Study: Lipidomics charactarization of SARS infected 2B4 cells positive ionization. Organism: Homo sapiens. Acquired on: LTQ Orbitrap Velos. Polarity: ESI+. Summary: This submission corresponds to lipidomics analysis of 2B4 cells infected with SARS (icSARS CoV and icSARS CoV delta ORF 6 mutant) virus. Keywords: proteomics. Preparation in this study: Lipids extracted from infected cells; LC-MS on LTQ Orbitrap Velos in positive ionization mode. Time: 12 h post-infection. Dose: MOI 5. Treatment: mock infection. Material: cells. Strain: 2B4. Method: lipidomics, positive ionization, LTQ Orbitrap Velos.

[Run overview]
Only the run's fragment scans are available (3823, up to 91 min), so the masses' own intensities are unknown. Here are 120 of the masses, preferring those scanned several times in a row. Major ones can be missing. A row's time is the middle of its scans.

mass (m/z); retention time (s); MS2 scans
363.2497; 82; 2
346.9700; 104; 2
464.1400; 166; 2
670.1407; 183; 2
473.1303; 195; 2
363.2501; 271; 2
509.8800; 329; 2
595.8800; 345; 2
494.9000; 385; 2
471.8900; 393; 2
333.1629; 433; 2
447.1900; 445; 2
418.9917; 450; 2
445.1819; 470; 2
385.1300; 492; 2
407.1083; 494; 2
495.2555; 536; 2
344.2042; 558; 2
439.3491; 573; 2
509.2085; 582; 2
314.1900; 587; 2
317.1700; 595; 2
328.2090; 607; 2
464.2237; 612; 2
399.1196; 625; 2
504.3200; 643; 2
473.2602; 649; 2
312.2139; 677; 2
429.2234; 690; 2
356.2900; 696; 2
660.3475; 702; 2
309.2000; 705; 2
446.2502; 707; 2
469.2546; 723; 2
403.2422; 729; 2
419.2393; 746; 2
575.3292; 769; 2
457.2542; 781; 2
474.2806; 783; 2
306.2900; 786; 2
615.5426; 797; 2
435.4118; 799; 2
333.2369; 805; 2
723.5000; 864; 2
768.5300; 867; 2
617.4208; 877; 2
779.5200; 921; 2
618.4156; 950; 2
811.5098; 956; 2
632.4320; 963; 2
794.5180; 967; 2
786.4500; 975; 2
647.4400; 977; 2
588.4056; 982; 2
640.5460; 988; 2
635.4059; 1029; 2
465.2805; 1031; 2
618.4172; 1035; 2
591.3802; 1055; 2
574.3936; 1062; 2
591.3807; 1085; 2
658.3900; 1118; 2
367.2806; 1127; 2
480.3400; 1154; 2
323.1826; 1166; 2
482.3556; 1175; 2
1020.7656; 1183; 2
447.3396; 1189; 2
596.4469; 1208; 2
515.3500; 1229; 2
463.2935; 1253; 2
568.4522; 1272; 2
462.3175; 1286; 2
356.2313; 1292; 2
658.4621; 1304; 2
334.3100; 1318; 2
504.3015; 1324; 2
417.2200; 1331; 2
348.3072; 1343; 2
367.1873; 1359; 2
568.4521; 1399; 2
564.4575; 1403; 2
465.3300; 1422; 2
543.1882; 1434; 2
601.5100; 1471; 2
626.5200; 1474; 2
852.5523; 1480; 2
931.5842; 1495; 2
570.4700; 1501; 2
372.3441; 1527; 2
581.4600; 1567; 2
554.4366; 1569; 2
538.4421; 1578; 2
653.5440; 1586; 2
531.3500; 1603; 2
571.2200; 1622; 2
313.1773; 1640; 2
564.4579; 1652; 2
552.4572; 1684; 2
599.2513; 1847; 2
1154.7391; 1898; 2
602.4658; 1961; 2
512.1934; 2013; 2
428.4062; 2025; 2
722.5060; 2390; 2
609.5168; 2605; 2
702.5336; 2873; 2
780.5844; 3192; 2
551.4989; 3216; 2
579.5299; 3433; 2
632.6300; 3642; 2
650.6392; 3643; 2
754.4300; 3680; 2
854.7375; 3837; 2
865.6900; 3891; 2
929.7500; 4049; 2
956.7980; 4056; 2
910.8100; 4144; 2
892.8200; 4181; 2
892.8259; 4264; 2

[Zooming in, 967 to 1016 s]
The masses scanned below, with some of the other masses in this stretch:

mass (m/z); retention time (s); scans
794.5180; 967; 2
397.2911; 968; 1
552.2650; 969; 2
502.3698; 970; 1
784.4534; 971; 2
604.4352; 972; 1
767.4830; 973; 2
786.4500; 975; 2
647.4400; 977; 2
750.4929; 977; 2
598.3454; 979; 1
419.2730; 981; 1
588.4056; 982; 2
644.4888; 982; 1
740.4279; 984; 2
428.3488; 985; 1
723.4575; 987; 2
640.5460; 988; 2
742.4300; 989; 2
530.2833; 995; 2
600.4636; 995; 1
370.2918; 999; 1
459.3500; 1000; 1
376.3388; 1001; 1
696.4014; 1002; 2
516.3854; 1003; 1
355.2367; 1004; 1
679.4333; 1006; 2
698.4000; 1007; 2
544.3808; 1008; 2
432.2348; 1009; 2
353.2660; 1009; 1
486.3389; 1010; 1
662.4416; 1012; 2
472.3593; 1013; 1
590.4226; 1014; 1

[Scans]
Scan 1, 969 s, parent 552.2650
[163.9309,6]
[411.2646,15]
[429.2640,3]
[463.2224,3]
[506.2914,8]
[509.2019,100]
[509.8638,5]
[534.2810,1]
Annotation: Ion formula C26H44NNaO8P+; adduct and structure open. This scan alone may not settle the call. Much of the strong signal is not assigned to this ion.

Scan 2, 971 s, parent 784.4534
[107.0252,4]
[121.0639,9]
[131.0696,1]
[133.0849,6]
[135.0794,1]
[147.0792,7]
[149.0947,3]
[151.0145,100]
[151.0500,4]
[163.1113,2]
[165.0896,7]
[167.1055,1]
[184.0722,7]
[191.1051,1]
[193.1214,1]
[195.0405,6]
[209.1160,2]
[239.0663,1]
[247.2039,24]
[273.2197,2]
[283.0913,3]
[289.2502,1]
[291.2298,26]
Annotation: Fragments with one fitting formula: 133.0849 C6H13O3+, 121.0639 C8H9O+. No confident formula. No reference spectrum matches.

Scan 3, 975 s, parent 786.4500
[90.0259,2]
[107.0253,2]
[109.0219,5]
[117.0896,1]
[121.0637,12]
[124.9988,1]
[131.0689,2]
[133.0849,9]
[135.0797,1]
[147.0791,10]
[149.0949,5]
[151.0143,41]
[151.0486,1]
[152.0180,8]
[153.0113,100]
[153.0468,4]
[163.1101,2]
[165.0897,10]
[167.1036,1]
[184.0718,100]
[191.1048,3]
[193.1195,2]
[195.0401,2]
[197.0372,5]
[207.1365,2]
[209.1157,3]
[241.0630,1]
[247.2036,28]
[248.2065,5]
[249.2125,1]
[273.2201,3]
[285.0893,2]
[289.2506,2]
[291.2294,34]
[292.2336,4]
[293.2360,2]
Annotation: Fragments with one fitting formula: 133.0849 C6H13O3+, 121.0637 C8H9O+. No confident formula. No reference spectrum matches.

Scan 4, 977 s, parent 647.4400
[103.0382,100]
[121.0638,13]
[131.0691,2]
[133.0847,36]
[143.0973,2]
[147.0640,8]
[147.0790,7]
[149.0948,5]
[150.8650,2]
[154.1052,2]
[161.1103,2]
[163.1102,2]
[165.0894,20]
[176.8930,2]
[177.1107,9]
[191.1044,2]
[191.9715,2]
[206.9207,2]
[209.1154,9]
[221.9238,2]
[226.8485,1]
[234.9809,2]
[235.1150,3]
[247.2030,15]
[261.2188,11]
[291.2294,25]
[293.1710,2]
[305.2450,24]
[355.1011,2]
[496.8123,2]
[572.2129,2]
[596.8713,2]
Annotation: Fragments with one fitting formula: 149.0948 C10H13O+, 133.0847 C6H13O3+, 121.0638 C8H9O+, 103.0382 C4H7O3+. No confident formula. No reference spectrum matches.

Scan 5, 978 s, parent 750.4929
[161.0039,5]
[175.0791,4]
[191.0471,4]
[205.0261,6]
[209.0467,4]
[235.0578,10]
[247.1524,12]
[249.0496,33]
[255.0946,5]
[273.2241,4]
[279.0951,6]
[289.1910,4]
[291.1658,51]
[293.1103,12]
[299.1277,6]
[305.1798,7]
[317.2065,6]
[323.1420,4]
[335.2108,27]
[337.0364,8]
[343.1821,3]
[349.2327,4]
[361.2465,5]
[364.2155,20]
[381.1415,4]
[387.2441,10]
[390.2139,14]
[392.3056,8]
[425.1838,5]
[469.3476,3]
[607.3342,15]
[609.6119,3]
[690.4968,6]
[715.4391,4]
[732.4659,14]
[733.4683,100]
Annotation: Ion formula C38H72NO13+; adduct and structure open. Estimated probability 0.96. Class: Phenol ethers. This scan alone may not settle the call.
Annotated peaks: 733.4683 = C38H69O13+ (NH3 lost); 364.2155 = C28H28+•; 337.0364 = C11H13O12+; 247.1524 = C12H23O5+; 235.0578 = C12H11O5+

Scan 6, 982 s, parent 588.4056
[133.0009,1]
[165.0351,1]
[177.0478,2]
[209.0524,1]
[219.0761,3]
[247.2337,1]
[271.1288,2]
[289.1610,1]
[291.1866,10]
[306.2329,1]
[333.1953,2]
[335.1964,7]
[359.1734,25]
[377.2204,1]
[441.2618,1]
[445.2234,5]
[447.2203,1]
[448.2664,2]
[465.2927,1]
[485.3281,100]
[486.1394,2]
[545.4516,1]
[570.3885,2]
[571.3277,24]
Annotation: Tentative composition C31H58NO9+. This scan alone may not settle the call.

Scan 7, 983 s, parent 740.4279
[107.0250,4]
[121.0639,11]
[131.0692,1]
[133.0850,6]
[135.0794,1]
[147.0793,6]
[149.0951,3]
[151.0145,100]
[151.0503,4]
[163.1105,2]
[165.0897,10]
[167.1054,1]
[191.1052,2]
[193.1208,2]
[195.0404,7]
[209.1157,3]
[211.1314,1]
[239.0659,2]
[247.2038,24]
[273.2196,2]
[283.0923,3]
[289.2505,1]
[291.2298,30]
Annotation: Fragments with one fitting formula: 133.0850 C6H13O3+, 121.0639 C8H9O+. Ranked ion formulas (unconfirmed): C35H67NO13P+, score 0.24; C40H63NNaO10+, score 0.10. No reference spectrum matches.

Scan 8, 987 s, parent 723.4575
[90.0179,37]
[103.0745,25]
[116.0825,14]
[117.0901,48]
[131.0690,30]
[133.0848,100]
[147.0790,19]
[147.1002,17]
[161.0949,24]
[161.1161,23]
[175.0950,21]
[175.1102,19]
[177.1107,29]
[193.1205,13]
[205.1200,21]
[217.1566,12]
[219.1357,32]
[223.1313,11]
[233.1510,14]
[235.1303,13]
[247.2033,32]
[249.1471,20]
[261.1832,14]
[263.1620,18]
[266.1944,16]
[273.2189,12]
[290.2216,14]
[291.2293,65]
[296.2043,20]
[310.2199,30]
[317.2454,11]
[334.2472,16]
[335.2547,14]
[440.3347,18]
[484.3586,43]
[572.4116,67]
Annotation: Fragments with one fitting formula: 161.1161 C8H17O3+, 133.0848 C6H13O3+, 117.0901 C6H13O2+, 103.0745 C5H11O2+. Ranked ion formulas (unconfirmed): C35H67N2O13+, score 0.24. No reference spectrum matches.

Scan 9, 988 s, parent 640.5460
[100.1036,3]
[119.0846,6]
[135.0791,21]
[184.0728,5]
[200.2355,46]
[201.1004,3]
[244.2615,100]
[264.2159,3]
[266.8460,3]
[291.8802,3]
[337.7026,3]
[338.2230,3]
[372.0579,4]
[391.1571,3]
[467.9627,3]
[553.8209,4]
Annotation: Ranked ion formulas (unconfirmed): C38H74NO6+, score 0.80. If C38H74NO6+: fragments: 244.2615 C15H34NO+, 200.2355 C13H30N+, 135.0791 C9H11O+, 119.0846 C9H11+. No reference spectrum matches.

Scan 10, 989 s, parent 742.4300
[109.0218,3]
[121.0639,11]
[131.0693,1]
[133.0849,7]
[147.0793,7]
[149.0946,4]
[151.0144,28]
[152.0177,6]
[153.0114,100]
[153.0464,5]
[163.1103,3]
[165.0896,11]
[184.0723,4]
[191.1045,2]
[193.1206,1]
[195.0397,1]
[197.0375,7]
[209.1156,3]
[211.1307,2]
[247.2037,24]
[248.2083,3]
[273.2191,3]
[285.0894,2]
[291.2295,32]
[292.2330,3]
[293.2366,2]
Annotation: Fragments with one fitting formula: 133.0849 C6H13O3+, 121.0639 C8H9O+. No confident formula. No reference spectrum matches.

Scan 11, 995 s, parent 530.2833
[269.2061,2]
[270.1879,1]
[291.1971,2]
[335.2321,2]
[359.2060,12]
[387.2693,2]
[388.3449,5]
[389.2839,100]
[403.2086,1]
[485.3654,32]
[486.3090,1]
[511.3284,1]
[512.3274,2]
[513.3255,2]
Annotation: Ion formula C26H45NO8P+; adduct and structure open. This scan alone may not settle the call.

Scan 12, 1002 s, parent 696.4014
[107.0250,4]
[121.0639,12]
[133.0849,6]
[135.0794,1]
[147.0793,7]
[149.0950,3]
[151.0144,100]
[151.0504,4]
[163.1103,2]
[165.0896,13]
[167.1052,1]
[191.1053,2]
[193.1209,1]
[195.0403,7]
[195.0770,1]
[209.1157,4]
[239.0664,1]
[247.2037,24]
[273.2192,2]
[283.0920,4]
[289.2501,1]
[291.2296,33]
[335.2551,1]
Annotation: Fragments with one fitting formula: 133.0849 C6H13O3+, 121.0639 C8H9O+. Ranked ion formulas (unconfirmed): C33H63NO12P+, score 0.27. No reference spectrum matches.

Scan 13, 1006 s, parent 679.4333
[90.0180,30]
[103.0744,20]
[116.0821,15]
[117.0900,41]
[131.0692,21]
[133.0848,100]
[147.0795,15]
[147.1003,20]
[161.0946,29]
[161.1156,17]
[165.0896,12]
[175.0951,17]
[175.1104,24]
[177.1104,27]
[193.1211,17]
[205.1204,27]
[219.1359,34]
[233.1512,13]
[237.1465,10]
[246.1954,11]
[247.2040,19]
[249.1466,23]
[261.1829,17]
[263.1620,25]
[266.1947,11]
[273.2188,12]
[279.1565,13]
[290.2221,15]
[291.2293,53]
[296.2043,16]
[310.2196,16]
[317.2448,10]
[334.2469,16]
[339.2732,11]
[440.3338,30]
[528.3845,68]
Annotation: Fragments with one fitting formula: 147.1003 C7H15O3+, 133.0848 C6H13O3+, 131.0692 C6H11O3+, 117.0900 C6H13O2+, 103.0744 C5H11O2+. No confident formula. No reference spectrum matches.

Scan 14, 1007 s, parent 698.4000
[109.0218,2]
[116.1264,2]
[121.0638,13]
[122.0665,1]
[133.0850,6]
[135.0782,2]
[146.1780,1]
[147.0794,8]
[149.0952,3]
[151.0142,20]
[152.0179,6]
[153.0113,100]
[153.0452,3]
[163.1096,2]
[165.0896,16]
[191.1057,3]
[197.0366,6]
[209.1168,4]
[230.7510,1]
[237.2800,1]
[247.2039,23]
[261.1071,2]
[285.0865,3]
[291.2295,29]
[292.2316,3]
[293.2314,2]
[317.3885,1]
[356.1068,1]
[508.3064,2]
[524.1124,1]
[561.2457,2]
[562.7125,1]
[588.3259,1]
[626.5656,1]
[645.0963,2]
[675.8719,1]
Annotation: Fragments with one fitting formula: 133.0850 C6H13O3+, 121.0638 C8H9O+. No confident formula. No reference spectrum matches.

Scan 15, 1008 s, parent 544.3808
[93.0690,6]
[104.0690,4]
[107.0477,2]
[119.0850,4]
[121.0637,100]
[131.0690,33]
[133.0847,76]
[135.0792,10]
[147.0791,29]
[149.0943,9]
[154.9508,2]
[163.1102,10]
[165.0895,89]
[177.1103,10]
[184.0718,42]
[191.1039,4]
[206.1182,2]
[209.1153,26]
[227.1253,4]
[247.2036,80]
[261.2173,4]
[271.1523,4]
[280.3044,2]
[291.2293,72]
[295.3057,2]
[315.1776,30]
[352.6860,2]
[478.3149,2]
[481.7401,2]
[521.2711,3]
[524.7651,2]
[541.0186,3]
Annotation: Ranked ion formulas (unconfirmed): C29H54NO8+, score 0.76. If C29H54NO8+: assigned product ions: 315.1776 C16H27O6+, 291.2293 C19H31O2+, 271.1523 C14H23O5+, 247.2036 C17H27O+, 227.1253 C12H19O4+, 209.1153 C12H17O3+, 165.0895 C10H13O2+, 163.1102 C11H15O+, 149.0943 C10H13O+, 147.0791 C10H11O+, 135.0792 C9H11O+, 131.0690 C6H11O3+, 121.0637 C8H9O+, 93.0690 C7H9+. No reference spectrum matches.

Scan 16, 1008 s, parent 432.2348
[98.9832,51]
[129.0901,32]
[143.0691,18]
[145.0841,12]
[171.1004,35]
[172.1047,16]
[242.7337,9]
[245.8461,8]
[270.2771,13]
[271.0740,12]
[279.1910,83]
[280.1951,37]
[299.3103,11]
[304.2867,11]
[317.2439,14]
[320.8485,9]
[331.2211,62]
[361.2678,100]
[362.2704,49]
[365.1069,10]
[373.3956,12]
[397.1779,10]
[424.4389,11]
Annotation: Tentative composition C24H34NO6+. This scan alone may not settle the call.

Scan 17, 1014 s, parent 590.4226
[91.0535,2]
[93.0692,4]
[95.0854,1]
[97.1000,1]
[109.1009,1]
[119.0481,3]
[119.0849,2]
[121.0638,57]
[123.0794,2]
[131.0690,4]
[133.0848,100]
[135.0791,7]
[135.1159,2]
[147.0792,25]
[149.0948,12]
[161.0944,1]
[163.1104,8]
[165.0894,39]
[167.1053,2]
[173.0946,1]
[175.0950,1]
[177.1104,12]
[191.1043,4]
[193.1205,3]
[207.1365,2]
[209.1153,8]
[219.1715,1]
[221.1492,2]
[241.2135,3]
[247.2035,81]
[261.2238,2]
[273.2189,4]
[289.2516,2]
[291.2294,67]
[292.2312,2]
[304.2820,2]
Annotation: [M+NH4]+ of C31H56O9; a weak lead is CCCCCCCCCc1ccc(OCCOCCOCCOCCOCCOCCOCCOCCO)cc1 or something close to it. Estimated probability 0.52.
Annotated peaks: 291.2294 = C19H31O2+; 247.2035 = C17H27O+; 209.1153 = C12H17O3+; 165.0894 = C10H13O2+; 163.1104 = C11H15O+; 149.0948 = C10H13O+; 147.0792 = C10H11O+; 135.0791 = C9H11O+; 131.0690 = C6H11O3+; 121.0638 = C8H9O+
Candidates for C31H56O9 [M+NH4]+, with the chance of each: CCCCCCCCCc1ccc(OCCOCCOCCOCCOCCOCCOCCOCCO)cc1, p=0.16; CCCCCCC(C)(C)c1ccc(OCCOCCOCCOCCOCCOCCOCCOCCO)cc1, p=0.06; CCC(C)CCC(CC)c1ccc(OCCOCCOCCOCCOCCOCCOCCOCCO)cc1, p=0.04; CCCCC(CCCC)c1ccc(OCCOCCOCCOCCOCCOCCOCCOCCO)cc1, p=0.04; CCCCCC(C)(CC)c1ccc(OCCOCCOCCOCCOCCOCCOCCOCCO)cc1, p=0.03; none of these, p=0.67

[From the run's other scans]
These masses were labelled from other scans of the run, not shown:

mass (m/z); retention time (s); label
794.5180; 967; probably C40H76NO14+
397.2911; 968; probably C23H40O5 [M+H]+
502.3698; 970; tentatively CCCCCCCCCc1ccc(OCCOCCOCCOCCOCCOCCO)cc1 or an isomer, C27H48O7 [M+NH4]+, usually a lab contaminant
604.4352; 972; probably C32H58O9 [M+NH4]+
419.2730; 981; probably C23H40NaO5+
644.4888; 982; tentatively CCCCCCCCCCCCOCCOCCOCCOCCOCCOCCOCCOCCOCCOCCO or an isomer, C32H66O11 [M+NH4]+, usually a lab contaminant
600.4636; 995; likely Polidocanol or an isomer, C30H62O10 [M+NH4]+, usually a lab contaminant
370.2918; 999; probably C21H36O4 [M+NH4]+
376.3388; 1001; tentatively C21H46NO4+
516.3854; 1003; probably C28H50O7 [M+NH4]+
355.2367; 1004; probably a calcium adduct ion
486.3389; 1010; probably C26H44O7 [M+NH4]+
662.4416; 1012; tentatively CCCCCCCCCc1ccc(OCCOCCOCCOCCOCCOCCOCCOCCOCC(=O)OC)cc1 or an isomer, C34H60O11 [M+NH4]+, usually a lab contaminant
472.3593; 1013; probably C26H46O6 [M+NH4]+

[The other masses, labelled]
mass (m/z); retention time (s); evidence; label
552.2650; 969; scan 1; probably C26H44NNaO8P+ (the spectrum may be mixed)
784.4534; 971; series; probably an ethoxylated polymer, in a series with steps of C2H4O
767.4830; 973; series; probably an ethoxylated polymer, in a series with steps of C2H4O
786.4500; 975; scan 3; no label
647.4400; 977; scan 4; no label
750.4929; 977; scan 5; probably C38H72NO13+
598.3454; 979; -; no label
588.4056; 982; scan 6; tentatively C31H58NO9+, in a PEG-type series, so probably a contaminant
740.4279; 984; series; probably an ethoxylated polymer, in a series with steps of C2H4O
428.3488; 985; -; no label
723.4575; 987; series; probably an ethoxylated polymer, in a series with steps of C2H4O
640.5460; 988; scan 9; no label
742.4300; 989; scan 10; no label
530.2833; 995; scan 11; probably C26H45NO8P+
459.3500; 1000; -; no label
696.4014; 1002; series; probably an ethoxylated polymer, in a series with steps of C2H4O
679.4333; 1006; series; probably an ethoxylated polymer, in a series with steps of C2H4O
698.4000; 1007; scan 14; no label
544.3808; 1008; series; probably an ethoxylated polymer, in a series with steps of C2H4O
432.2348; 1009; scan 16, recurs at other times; tentatively C24H34NO6+ (perhaps background, or a peak's tail)
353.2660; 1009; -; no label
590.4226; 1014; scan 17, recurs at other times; tentatively CCCCCCCCCc1ccc(OCCOCCOCCOCCOCCOCCOCCOCCO)cc1 or an isomer, C31H56O9 [M+NH4]+, usually a lab contaminant (perhaps background, or a peak's tail)